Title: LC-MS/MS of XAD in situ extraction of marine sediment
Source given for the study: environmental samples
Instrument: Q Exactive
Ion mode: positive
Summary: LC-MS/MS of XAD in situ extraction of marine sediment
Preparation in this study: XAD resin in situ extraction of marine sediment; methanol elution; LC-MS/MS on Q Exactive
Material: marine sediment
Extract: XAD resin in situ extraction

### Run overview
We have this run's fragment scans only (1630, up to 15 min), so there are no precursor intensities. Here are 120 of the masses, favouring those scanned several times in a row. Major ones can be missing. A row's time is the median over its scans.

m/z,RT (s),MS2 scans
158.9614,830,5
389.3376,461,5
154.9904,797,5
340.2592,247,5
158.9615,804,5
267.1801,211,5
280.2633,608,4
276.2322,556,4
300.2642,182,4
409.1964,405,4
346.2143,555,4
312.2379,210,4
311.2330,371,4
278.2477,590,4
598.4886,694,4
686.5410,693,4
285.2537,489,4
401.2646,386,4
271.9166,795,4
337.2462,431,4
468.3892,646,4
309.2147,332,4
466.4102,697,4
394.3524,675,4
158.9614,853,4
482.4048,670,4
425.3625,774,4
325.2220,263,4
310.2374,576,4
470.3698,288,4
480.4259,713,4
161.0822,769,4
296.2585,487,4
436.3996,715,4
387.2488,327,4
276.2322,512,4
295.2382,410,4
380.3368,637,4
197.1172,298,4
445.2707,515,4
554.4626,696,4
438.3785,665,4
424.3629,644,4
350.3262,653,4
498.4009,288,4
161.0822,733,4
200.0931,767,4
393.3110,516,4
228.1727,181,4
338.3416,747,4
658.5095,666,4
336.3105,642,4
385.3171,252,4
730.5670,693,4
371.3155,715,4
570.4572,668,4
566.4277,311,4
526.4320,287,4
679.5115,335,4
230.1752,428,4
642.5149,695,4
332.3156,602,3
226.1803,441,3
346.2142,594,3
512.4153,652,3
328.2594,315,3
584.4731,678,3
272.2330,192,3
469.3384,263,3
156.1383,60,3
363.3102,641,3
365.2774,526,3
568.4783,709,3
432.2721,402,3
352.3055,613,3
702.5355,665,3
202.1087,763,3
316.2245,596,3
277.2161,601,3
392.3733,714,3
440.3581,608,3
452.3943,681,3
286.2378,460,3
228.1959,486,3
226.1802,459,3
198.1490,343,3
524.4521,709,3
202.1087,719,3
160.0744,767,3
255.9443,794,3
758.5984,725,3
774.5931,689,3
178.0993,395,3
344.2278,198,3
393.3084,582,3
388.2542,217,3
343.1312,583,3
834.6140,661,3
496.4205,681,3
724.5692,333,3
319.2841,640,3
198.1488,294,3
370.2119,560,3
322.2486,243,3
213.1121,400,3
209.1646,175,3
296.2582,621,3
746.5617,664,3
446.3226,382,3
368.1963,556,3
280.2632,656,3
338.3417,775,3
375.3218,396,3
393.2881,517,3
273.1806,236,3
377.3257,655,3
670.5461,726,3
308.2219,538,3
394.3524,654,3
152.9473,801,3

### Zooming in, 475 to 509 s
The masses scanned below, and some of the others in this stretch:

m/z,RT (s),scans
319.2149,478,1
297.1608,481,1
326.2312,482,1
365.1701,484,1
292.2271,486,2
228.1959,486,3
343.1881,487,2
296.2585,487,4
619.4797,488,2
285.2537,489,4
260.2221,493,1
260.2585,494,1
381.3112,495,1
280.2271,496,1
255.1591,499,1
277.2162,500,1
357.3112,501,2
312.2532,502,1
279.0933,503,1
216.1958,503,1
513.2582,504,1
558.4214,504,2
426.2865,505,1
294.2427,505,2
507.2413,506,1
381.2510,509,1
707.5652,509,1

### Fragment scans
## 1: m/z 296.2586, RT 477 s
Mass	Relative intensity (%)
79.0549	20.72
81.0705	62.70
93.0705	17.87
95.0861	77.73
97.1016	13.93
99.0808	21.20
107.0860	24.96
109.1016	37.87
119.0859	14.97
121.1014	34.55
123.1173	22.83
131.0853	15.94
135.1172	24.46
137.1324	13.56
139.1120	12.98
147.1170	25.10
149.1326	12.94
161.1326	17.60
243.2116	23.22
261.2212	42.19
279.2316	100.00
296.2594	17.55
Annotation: Composition C18H34NO2+; not identified further.
Peak assignments:
79.0549 = C6H7+
81.0705 = C6H9+
93.0705 = C7H9+
95.0861 = C7H11+
97.1016 = C7H13+ (loss of C11H21NO2)
99.0808 = C6H11O+ (loss of C12H23NO)
107.0860 = C8H11+ (loss of C10H23NO2)
109.1016 = C8H13+ (loss of C10H21NO2)
119.0859 = C9H11+
121.1014 = C9H13+ (loss of C9H21NO2)
123.1173 = C9H15+ (loss of C9H19NO2)
131.0853 = C10H11+
135.1172 = C10H15+ (loss of C8H19NO2)
137.1324 = C10H17+ (loss of C8H17NO2)
139.1120 = C9H15O+ (loss of C9H19NO)
147.1170 = C11H15+
149.1326 = C11H17+ (loss of C7H17NO2)
161.1326 = C12H17+
243.2116 = C18H27+ (loss of 2 H2O + NH3)
261.2212 = C18H29O+ (loss of H2O + NH3)
279.2316 = C18H31O2+ (loss of NH3)
296.2594 = precursor

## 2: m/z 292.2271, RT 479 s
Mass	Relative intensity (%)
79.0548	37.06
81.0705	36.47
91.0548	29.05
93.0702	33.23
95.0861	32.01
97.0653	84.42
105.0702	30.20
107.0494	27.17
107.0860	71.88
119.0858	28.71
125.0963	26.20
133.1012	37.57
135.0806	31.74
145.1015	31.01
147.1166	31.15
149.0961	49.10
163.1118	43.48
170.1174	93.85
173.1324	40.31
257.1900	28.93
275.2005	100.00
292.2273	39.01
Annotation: Composition C18H30NO2+; not identified further.
Peak assignments:
79.0548 = C6H7+
81.0705 = C6H9+
91.0548 = C7H7+
93.0702 = C7H9+ (loss of C11H21NO2)
95.0861 = C7H11+ (loss of C11H19NO2)
97.0653 = C6H9O+ (loss of C12H21NO)
105.0702 = C8H9+ (loss of C10H21NO2)
107.0494 = C7H7O+ (loss of C11H23NO)
107.0860 = C8H11+ (loss of C10H19NO2)
119.0858 = C9H11+ (loss of C9H19NO2)
125.0963 = C8H13O+ (loss of C10H17NO)
133.1012 = C10H13+ (loss of C8H17NO2)
135.0806 = C9H11O+ (loss of C9H19NO)
145.1015 = C11H13+ (loss of C7H17NO2)
147.1166 = C11H15+ (loss of C7H15NO2)
149.0961 = C10H13O+ (loss of C8H17NO)
163.1118 = C11H15O+ (loss of C7H15NO)
170.1174 = C9H16NO2+ (loss of C9H14)
173.1324 = C13H17+ (loss of C5H13NO2)
257.1900 = C18H25O+ (loss of H2O + NH3)
275.2005 = C18H27O2+ (loss of NH3)
292.2273 = precursor

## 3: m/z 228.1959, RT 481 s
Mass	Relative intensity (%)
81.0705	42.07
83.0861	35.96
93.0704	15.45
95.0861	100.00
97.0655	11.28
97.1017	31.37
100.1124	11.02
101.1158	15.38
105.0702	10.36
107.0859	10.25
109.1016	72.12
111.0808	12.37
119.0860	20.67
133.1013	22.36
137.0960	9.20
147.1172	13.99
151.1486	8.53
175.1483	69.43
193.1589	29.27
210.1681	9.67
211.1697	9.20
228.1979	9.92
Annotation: Composition C13H26NO2+; not identified further. Class: Fatty Acyls.
Peak assignments:
81.0705 = C6H9+ (loss of C7H17NO2)
83.0861 = C6H11+ (loss of C7H15NO2)
93.0704 = C7H9+
95.0861 = C7H11+ (loss of C6H15NO2)
97.0655 = C6H9O+ (loss of C7H17NO)
97.1017 = C7H13+ (loss of C6H13NO2)
100.1124 = C6H14N+ (loss of C7H12O2)
105.0702 = C8H9+
107.0859 = C8H11+
109.1016 = C8H13+ (loss of C5H13NO2)
111.0808 = C7H11O+ (loss of C6H15NO)
119.0860 = C9H11+
133.1013 = C10H13+
147.1172 = C11H15+
151.1486 = C11H19+ (loss of C2H7NO2)
175.1483 = C13H19+ (loss of 2 H2O + NH3)
193.1589 = C13H21O+ (loss of H2O + NH3)
211.1697 = C13H23O2+ (loss of NH3)
228.1979 = precursor

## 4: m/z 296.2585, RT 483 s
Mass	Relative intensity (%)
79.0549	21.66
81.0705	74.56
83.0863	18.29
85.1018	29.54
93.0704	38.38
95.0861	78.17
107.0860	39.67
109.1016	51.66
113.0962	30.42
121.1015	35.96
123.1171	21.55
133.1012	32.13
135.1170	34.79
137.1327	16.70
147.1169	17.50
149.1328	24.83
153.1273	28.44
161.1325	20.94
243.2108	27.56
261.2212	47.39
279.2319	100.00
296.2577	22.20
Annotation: Composition C18H34NO2+; not identified further.
Peak assignments:
79.0549 = C6H7+
81.0705 = C6H9+
83.0863 = C6H11+
85.1018 = C6H13+
93.0704 = C7H9+
95.0861 = C7H11+
107.0860 = C8H11+ (loss of C10H23NO2)
109.1016 = C8H13+ (loss of C10H21NO2)
113.0962 = C7H13O+ (loss of C11H21NO)
121.1015 = C9H13+ (loss of C9H21NO2)
123.1171 = C9H15+ (loss of C9H19NO2)
133.1012 = C10H13+
135.1170 = C10H15+ (loss of C8H19NO2)
137.1327 = C10H17+ (loss of C8H17NO2)
147.1169 = C11H15+
149.1328 = C11H17+ (loss of C7H17NO2)
153.1273 = C10H17O+ (loss of C8H17NO)
161.1325 = C12H17+
243.2108 = C18H27+ (loss of 2 H2O + NH3)
261.2212 = C18H29O+ (loss of H2O + NH3)
279.2319 = C18H31O2+ (loss of NH3)
296.2577 = precursor

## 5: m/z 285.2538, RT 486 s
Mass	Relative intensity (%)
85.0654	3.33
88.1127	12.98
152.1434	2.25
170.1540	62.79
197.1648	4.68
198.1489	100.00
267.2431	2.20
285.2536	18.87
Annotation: Tentatively N,N'-dipentylhexanediamide, CCCCCNC(=O)CCCCC(=O)NCCCCC (C16H32N2O2, [M+H]+). Class: Fatty Acyls.
Peak assignments:
88.1127 = C5H14N+ (loss of C11H19NO2)
170.1540 = C10H20NO+ (loss of C6H13NO)
197.1648 = C11H21N2O+ (loss of C5H12O)
198.1489 = C11H20NO2+ (loss of C5H13N)
285.2536 = precursor
Ranked candidates for C16H32N2O2 [M+H]+:
59% N,N'-dipentylhexanediamide, CCCCCNC(=O)CCCCC(=O)NCCCCC
6% N,N'-bis(3-methylbutyl)hexanediamide, CC(C)CCNC(=O)CCCCC(=O)NCCC(C)C
35% something else

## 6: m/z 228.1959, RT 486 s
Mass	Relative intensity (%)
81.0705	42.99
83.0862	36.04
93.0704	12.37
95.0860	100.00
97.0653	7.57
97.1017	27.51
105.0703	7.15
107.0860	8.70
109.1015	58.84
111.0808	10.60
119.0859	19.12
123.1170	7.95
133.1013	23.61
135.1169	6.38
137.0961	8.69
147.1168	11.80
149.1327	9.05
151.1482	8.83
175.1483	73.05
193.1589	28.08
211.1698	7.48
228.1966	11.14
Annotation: Composition C13H26NO2+; not identified further.
Peak assignments:
81.0705 = C6H9+ (loss of C7H17NO2)
83.0862 = C6H11+ (loss of C7H15NO2)
93.0704 = C7H9+
95.0860 = C7H11+ (loss of C6H15NO2)
97.0653 = C6H9O+ (loss of C7H17NO)
97.1017 = C7H13+ (loss of C6H13NO2)
105.0703 = C8H9+
107.0860 = C8H11+
109.1015 = C8H13+ (loss of C5H13NO2)
111.0808 = C7H11O+ (loss of C6H15NO)
119.0859 = C9H11+
123.1170 = C9H15+ (loss of C4H11NO2)
133.1013 = C10H13+
135.1169 = C10H15+
147.1168 = C11H15+
149.1327 = C11H17+
151.1482 = C11H19+ (loss of C2H7NO2)
175.1483 = C13H19+ (loss of 2 H2O + NH3)
193.1589 = C13H21O+ (loss of H2O + NH3)
211.1698 = C13H23O2+ (loss of NH3)
228.1966 = precursor

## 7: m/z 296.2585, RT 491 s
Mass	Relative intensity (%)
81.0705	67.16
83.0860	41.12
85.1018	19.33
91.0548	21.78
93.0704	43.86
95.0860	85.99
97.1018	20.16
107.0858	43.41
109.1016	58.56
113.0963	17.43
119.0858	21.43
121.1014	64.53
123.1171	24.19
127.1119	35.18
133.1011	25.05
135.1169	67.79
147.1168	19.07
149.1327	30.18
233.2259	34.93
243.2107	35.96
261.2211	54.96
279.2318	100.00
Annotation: Composition C18H34NO2+; not identified further.
Peak assignments:
81.0705 = C6H9+
83.0860 = C6H11+
85.1018 = C6H13+
91.0548 = C7H7+
93.0704 = C7H9+
95.0860 = C7H11+
97.1018 = C7H13+ (loss of C11H21NO2)
107.0858 = C8H11+ (loss of C10H23NO2)
109.1016 = C8H13+ (loss of C10H21NO2)
113.0963 = C7H13O+ (loss of C11H21NO)
119.0858 = C9H11+
121.1014 = C9H13+ (loss of C9H21NO2)
123.1171 = C9H15+ (loss of C9H19NO2)
127.1119 = C8H15O+ (loss of C10H19NO)
133.1011 = C10H13+
135.1169 = C10H15+ (loss of C8H19NO2)
147.1168 = C11H15+
149.1327 = C11H17+ (loss of C7H17NO2)
243.2107 = C18H27+ (loss of 2 H2O + NH3)
261.2211 = C18H29O+ (loss of H2O + NH3)
279.2318 = C18H31O2+ (loss of NH3)

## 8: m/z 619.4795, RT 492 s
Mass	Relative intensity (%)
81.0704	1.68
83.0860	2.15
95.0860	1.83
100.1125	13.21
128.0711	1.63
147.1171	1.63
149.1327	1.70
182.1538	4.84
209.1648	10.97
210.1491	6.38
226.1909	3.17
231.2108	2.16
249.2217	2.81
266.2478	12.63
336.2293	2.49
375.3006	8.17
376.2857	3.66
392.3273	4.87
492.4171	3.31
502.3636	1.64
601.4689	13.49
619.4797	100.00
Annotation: Tentative formulas, best first: C35H63N4O5+ 0.69. If right, neutral C35H62N4O5, [M+H]+. Under C35H63N4O5+: fragment formulas: 601.4689 C35H61N4O4+, 502.3636 C29H48N3O4+, 492.4171 C29H54N3O3+, 392.3273 C23H42N3O2+, 376.2857 C23H38NO3+, 375.3006 C23H39N2O2+, 336.2293 C18H30N3O3+, 266.2478 C17H32NO+, 249.2217 C17H29O+, 231.2108 C17H27+, 210.1491 C12H20NO2+, 209.1648 C12H21N2O+, 182.1538 C11H20NO+, 149.1327 C11H17+, 147.1171 C11H15+, 128.0711 C6H10NO2+, 100.1125 C6H14N+, 95.0860 C7H11+, 83.0860 C6H11+, 81.0704 C6H9+. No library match.

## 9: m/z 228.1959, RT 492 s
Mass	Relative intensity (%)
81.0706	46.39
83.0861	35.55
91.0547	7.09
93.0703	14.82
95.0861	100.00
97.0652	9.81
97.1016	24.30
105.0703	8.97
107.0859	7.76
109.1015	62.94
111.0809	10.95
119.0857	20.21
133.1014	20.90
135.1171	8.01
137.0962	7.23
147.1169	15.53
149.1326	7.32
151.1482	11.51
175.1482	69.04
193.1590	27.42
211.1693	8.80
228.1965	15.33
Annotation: Composition C13H26NO2+; not identified further. Class: Fatty Acyls.
Peak assignments:
81.0706 = C6H9+ (loss of C7H17NO2)
83.0861 = C6H11+ (loss of C7H15NO2)
91.0547 = C7H7+
93.0703 = C7H9+
95.0861 = C7H11+ (loss of C6H15NO2)
97.0652 = C6H9O+ (loss of C7H17NO)
97.1016 = C7H13+ (loss of C6H13NO2)
105.0703 = C8H9+
107.0859 = C8H11+
109.1015 = C8H13+ (loss of C5H13NO2)
111.0809 = C7H11O+ (loss of C6H15NO)
119.0857 = C9H11+
133.1014 = C10H13+
135.1171 = C10H15+
147.1169 = C11H15+
149.1326 = C11H17+
151.1482 = C11H19+ (loss of C2H7NO2)
175.1482 = C13H19+ (loss of 2 H2O + NH3)
193.1590 = C13H21O+ (loss of H2O + NH3)
211.1693 = C13H23O2+ (loss of NH3)
228.1965 = precursor

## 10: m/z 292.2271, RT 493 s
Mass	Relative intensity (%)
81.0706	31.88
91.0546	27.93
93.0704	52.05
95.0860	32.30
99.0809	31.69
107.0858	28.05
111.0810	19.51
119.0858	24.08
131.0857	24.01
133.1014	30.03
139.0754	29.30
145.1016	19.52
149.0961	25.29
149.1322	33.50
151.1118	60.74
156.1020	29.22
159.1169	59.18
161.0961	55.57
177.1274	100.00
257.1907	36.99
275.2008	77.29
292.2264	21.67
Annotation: Ion formula probably C18H30NO2+.
Peak assignments:
81.0706 = C6H9+
91.0546 = C7H7+
93.0704 = C7H9+ (loss of C11H21NO2)
95.0860 = C7H11+ (loss of C11H19NO2)
99.0809 = C6H11O+ (loss of C12H19NO)
107.0858 = C8H11+ (loss of C10H19NO2)
111.0810 = C7H11O+ (loss of C11H19NO)
119.0858 = C9H11+ (loss of C9H19NO2)
131.0857 = C10H11+ (loss of C8H19NO2)
133.1014 = C10H13+ (loss of C8H17NO2)
139.0754 = C8H11O2+ (loss of C10H19N)
145.1016 = C11H13+ (loss of C7H17NO2)
149.0961 = C10H13O+ (loss of C8H17NO)
149.1322 = C11H17+ (loss of C7H13NO2)
151.1118 = C10H15O+ (loss of C8H15NO)
156.1020 = C8H14NO2+ (loss of C10H16)
159.1169 = C12H15+ (loss of C6H15NO2)
161.0961 = C11H13O+ (loss of C7H17NO)
177.1274 = C12H17O+ (loss of C6H13NO)
257.1907 = C18H25O+ (loss of H2O + NH3)
275.2008 = C18H27O2+ (loss of NH3)
292.2264 = precursor

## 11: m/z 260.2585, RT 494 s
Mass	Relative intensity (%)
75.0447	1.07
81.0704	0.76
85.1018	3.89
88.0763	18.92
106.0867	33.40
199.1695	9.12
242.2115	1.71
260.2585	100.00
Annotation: Composition C15H34NO2+; not identified further. Class: Fatty Acyls.
Peak assignments:
85.1018 = C6H13+ (loss of C9H21NO2)
260.2585 = precursor

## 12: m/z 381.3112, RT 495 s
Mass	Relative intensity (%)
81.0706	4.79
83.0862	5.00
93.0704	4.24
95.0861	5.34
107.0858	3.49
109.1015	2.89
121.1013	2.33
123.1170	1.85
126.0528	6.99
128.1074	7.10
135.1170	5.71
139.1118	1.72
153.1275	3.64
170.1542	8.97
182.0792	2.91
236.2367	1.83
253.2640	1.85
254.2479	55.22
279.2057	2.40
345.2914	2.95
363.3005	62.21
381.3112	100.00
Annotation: Ion formula probably C22H41N2O3+.
Peak assignments:
81.0706 = C6H9+
83.0862 = C6H11+
93.0704 = C7H9+
95.0861 = C7H11+
107.0858 = C8H11+
109.1015 = C8H13+
128.1074 = C7H14NO+
135.1170 = C10H15+
153.1275 = C10H17O+
170.1542 = C10H20NO+
254.2479 = C16H32NO+ (loss of C6H9NO2)
345.2914 = C22H37N2O+ (loss of 2 H2O)
363.3005 = C22H39N2O2+ (loss of H2O)
381.3112 = precursor

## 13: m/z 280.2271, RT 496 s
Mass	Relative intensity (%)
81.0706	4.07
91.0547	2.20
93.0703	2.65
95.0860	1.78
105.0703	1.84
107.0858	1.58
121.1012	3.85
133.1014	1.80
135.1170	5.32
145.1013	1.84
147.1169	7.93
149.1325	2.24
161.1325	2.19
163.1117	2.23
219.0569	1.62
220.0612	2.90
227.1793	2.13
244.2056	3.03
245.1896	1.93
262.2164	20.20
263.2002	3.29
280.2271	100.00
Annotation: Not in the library, but it fragments like rosiptor (C=C1CCC2C(CN)C(C3(C)CCC(O)CC3CO)CCC12C) offset by -42.0470 = -C3H6. Formula C17H29NO2, [M+H]+. Treat the relationship as a lead only.
Peak assignments:
81.0706 = C6H9+ (loss of C11H21NO2)
91.0547 = C7H7+ (loss of C10H23NO2)
93.0703 = C7H9+ (loss of C10H21NO2)
95.0860 = C7H11+ (loss of C10H19NO2)
105.0703 = C8H9+ (loss of C9H21NO2)
107.0858 = C8H11+ (loss of C9H19NO2)
121.1012 = C9H13+ (loss of C8H17NO2)
133.1014 = C10H13+ (loss of C7H17NO2)
135.1170 = C10H15+ (loss of C7H15NO2)
145.1013 = C11H13+
147.1169 = C11H15+ (loss of C6H15NO2)
149.1325 = C11H17+ (loss of C6H13NO2)
161.1325 = C12H17+ (loss of C5H13NO2)
163.1117 = C11H15O+ (loss of C6H15NO)
227.1793 = C17H23+ (loss of 2 H2O + NH3)
244.2056 = C17H26N+ (loss of 2 H2O)
245.1896 = C17H25O+ (loss of H2O + NH3)
262.2164 = C17H28NO+ (loss of H2O)
280.2271 = precursor

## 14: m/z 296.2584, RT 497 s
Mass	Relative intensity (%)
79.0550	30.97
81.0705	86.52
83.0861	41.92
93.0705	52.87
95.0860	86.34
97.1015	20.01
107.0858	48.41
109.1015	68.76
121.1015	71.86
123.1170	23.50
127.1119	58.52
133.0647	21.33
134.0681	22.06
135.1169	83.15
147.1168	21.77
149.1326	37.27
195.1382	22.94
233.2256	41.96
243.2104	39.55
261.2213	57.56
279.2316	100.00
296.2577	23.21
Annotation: Composition C18H34NO2+; not identified further.
Peak assignments:
79.0550 = C6H7+
81.0705 = C6H9+
83.0861 = C6H11+
93.0705 = C7H9+
95.0860 = C7H11+
97.1015 = C7H13+ (loss of C11H21NO2)
107.0858 = C8H11+ (loss of C10H23NO2)
109.1015 = C8H13+ (loss of C10H21NO2)
121.1015 = C9H13+ (loss of C9H21NO2)
123.1170 = C9H15+ (loss of C9H19NO2)
127.1119 = C8H15O+ (loss of C10H19NO)
133.0647 = C9H9O+
135.1169 = C10H15+ (loss of C8H19NO2)
147.1168 = C11H15+
149.1326 = C11H17+ (loss of C7H17NO2)
195.1382 = C12H19O2+ (loss of C6H15N)
243.2104 = C18H27+ (loss of 2 H2O + NH3)
261.2213 = C18H29O+ (loss of H2O + NH3)
279.2316 = C18H31O2+ (loss of NH3)
296.2577 = precursor

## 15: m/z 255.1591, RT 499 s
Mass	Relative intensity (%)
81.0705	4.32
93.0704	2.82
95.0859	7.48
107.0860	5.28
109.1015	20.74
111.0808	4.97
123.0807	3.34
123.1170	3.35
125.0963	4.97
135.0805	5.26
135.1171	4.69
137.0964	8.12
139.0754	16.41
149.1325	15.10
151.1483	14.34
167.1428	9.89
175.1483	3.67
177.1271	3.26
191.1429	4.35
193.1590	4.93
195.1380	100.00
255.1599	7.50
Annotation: Composition C14H23O4+; not identified further.
Peak assignments:
81.0705 = C6H9+ (loss of C8H14O4)
95.0859 = C7H11+ (loss of C7H12O4)
107.0860 = C8H11+ (loss of C6H12O4)
109.1015 = C8H13+ (loss of C6H10O4)
111.0808 = C7H11O+ (loss of C7H12O3)
125.0963 = C8H13O+ (loss of C6H10O3)
135.0805 = C9H11O+ (loss of C5H12O3)
135.1171 = C10H15+ (loss of C4H8O4)
137.0964 = C9H13O+ (loss of C5H10O3)
139.0754 = C8H11O2+ (loss of C6H12O2)
149.1325 = C11H17+ (loss of C3H6O4)
151.1483 = C11H19+ (loss of C3H4O4)
167.1428 = C11H19O+ (loss of C3H4O3)
191.1429 = C13H19O+ (loss of CH2O2 + H2O)
193.1590 = C13H21O+ (loss of CH2O3)
195.1380 = C12H19O2+ (loss of C2H4O2)
255.1599 = precursor

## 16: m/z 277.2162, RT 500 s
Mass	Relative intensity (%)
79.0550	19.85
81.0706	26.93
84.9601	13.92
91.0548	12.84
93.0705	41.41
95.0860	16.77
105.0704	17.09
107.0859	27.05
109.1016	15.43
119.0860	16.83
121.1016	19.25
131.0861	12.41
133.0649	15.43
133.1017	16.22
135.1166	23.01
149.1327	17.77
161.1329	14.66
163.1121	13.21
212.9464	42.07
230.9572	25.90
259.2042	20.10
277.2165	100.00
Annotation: Composition C18H29O2+; not identified further.
Peak assignments:
79.0550 = C6H7+ (loss of C12H22O2)
81.0706 = C6H9+ (loss of C12H20O2)
91.0548 = C7H7+ (loss of C11H22O2)
93.0705 = C7H9+ (loss of C11H20O2)
95.0860 = C7H11+ (loss of C11H18O2)
105.0704 = C8H9+ (loss of C10H20O2)
107.0859 = C8H11+ (loss of C10H18O2)
109.1016 = C8H13+ (loss of C10H16O2)
119.0860 = C9H11+ (loss of C9H18O2)
121.1016 = C9H13+ (loss of C9H16O2)
131.0861 = C10H11+ (loss of C8H18O2)
133.0649 = C9H9O+ (loss of C9H20O)
133.1017 = C10H13+ (loss of C8H16O2)
135.1166 = C10H15+ (loss of C8H14O2)
149.1327 = C11H17+ (loss of C7H12O2)
161.1329 = C12H17+ (loss of C6H12O2)
163.1121 = C11H15O+ (loss of C7H14O)
277.2165 = precursor

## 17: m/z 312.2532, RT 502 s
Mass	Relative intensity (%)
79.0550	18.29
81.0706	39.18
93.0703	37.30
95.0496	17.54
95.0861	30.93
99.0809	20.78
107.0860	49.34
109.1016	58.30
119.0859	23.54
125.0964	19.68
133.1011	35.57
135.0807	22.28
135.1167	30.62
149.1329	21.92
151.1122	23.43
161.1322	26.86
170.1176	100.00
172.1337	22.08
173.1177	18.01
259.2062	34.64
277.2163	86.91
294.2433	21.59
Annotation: Composition C18H34NO3+; not identified further.
Peak assignments:
79.0550 = C6H7+
81.0706 = C6H9+
93.0703 = C7H9+
95.0496 = C6H7O+
95.0861 = C7H11+
99.0809 = C6H11O+
107.0860 = C8H11+
109.1016 = C8H13+
119.0859 = C9H11+
125.0964 = C8H13O+ (loss of C10H21NO2)
133.1011 = C10H13+
135.0807 = C9H11O+
135.1167 = C10H15+ (loss of C8H19NO3)
149.1329 = C11H17+ (loss of C7H17NO3)
151.1122 = C10H15O+ (loss of C8H19NO2)
161.1322 = C12H17+
170.1176 = C9H16NO2+ (loss of C9H18O)
172.1337 = C9H18NO2+ (loss of C9H16O)
173.1177 = C9H17O3+ (loss of C9H17N)
259.2062 = C18H27O+ (loss of 2 H2O + NH3)
277.2163 = C18H29O2+ (loss of H2O + NH3)
294.2433 = C18H32NO2+ (loss of H2O)

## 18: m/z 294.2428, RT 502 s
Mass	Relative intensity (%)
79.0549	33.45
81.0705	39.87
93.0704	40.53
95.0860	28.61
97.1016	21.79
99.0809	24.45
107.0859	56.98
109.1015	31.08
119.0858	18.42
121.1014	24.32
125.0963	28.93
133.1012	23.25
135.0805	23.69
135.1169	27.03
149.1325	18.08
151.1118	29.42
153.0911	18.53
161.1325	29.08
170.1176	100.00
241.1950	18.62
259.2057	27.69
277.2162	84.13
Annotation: Composition C18H32NO2+; not identified further.
Peak assignments:
79.0549 = C6H7+
81.0705 = C6H9+
93.0704 = C7H9+
95.0860 = C7H11+ (loss of C11H21NO2)
97.1016 = C7H13+ (loss of C11H19NO2)
99.0809 = C6H11O+ (loss of C12H21NO)
107.0859 = C8H11+ (loss of C10H21NO2)
109.1015 = C8H13+ (loss of C10H19NO2)
119.0858 = C9H11+ (loss of C9H21NO2)
121.1014 = C9H13+ (loss of C9H19NO2)
125.0963 = C8H13O+ (loss of C10H19NO)
133.1012 = C10H13+ (loss of C8H19NO2)
135.0805 = C9H11O+ (loss of C9H21NO)
135.1169 = C10H15+ (loss of C8H17NO2)
149.1325 = C11H17+ (loss of C7H15NO2)
151.1118 = C10H15O+ (loss of C8H17NO)
153.0911 = C9H13O2+ (loss of C9H19N)
161.1325 = C12H17+ (loss of C6H15NO2)
170.1176 = C9H16NO2+ (loss of C9H16)
241.1950 = C18H25+ (loss of 2 H2O + NH3)
259.2057 = C18H27O+ (loss of H2O + NH3)
277.2162 = C18H29O2+ (loss of NH3)

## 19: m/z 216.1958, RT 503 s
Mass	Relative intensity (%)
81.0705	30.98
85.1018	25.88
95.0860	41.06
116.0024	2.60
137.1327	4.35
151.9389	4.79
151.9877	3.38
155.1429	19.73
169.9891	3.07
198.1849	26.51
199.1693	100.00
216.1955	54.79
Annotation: Composition C12H26NO2+; not identified further. Class: Organonitrogen compounds.
Peak assignments:
81.0705 = C6H9+
85.1018 = C6H13+ (loss of C6H13NO2)
95.0860 = C7H11+
137.1327 = C10H17+
155.1429 = C10H19O+ (loss of C2H7NO)
198.1849 = C12H24NO+ (loss of H2O)
199.1693 = C12H23O2+ (loss of NH3)
216.1955 = precursor

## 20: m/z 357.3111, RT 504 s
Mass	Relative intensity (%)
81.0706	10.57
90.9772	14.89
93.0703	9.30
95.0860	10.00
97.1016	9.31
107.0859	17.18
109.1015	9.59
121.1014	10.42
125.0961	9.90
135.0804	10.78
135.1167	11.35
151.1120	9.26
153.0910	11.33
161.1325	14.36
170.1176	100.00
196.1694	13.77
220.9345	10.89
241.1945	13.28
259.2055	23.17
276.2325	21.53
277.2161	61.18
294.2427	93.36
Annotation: Ion formula probably C20H41N2O3+. The call may need more than this one scan.
Peak assignments:
81.0706 = C6H9+
93.0703 = C7H9+
95.0860 = C7H11+
97.1016 = C7H13+
107.0859 = C8H11+
109.1015 = C8H13+
121.1014 = C9H13+
125.0961 = C8H13O+
135.0804 = C9H11O+
135.1167 = C10H15+
151.1120 = C10H15O+
153.0910 = C9H13O2+
161.1325 = C12H17+
170.1176 = C9H16NO2+ (loss of C11H25NO)
196.1694 = C12H22NO+ (loss of C8H19NO2)
276.2325 = C18H30NO+
294.2427 = C18H32NO2+
Ranked candidates for C20H40N2O3 [M+H]+:
18% carboxymethyl-dimethyl-[3-(tridecanoylamino)propyl]azanium, CCCCCCCCCCCCC(=O)NCCC[N+](C)(C)CC(=O)[O-]
12% 2,5-diaminopentanoic acid pentadecanoic acid, CCCCCCCCCCCCCCC(=O)NC(CCCN)C(=O)O
70% something else

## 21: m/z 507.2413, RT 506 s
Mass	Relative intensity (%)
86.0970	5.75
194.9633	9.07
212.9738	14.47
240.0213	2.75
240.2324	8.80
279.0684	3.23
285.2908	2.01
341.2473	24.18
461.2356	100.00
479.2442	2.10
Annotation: By mass alone: 86.0970 C5H12N+. Tentative formulas, best first: C30H36ClN2O3+ 0.16. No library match.

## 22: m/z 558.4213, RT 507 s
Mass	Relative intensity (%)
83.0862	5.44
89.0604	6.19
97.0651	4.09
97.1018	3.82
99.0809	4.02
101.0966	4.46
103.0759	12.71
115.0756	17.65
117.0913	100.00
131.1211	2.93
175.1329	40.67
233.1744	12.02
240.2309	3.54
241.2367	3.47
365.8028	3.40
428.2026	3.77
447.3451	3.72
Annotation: Tentatively PPG (9), CC(O)COC(C)COC(C)COC(C)COC(C)COC(C)COC(C)COC(C)COC(C)CO (C27H56O10, [M+NH4]+). Class: Organooxygen compounds.
Peak assignments:
83.0862 = C6H11+
89.0604 = C4H9O2+
97.0651 = C6H9O+
99.0809 = C6H11O+
101.0966 = C6H13O+
103.0759 = C5H11O2+
115.0756 = C6H11O2+
117.0913 = C6H13O2+
175.1329 = C9H19O3+
233.1744 = C12H25O4+
Ranked candidates for C27H56O10 [M+NH4]+:
65% PPG (9), CC(O)COC(C)COC(C)COC(C)COC(C)COC(C)COC(C)COC(C)COC(C)CO
35% something else

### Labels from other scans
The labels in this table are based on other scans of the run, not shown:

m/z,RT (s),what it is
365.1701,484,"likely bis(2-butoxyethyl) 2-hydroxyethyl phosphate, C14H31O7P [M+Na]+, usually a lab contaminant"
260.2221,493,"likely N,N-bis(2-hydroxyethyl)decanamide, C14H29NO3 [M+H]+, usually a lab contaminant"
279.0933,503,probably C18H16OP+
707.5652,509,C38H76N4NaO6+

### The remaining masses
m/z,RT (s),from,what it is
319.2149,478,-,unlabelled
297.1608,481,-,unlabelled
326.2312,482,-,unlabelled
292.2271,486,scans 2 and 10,C18H30NO2+
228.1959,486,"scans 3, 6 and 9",C13H26NO2+
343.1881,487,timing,"probably [M+H]+ of the molecule that gives 365.1701 (likely bis(2-butoxyethyl) 2-hydroxyethyl phosphate), usually a lab contaminant"
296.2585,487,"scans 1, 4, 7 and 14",C18H34NO2+
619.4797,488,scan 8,unlabelled
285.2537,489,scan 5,"tentatively N,N'-dipentylhexanediamide, C16H32N2O2 [M+H]+, usually a lab contaminant"
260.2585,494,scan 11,C15H34NO2+
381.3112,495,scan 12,tentatively C22H41N2O3+
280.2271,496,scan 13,probably C17H29NO2 [M+H]+
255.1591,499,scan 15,C14H23O4+
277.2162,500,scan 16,C18H29O2+
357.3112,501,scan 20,tentatively C20H41N2O3+
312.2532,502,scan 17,C18H34NO3+
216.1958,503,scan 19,C12H26NO2+
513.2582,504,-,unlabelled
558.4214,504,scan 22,"tentatively PPG (9), C27H56O10 [M+NH4]+, usually a lab contaminant"
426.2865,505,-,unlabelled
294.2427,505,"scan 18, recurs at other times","C18H32NO2+ (perhaps background, or a peak's tail)"
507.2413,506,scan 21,unlabelled
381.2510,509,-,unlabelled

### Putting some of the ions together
- At 484 s, 2 masses probably come from one molecule, likely bis(2-butoxyethyl) 2-hydroxyethyl phosphate (C14H31O7P), usually a lab contaminant: 365.1701 [M+Na]+ and 343.1881 [M+H]+.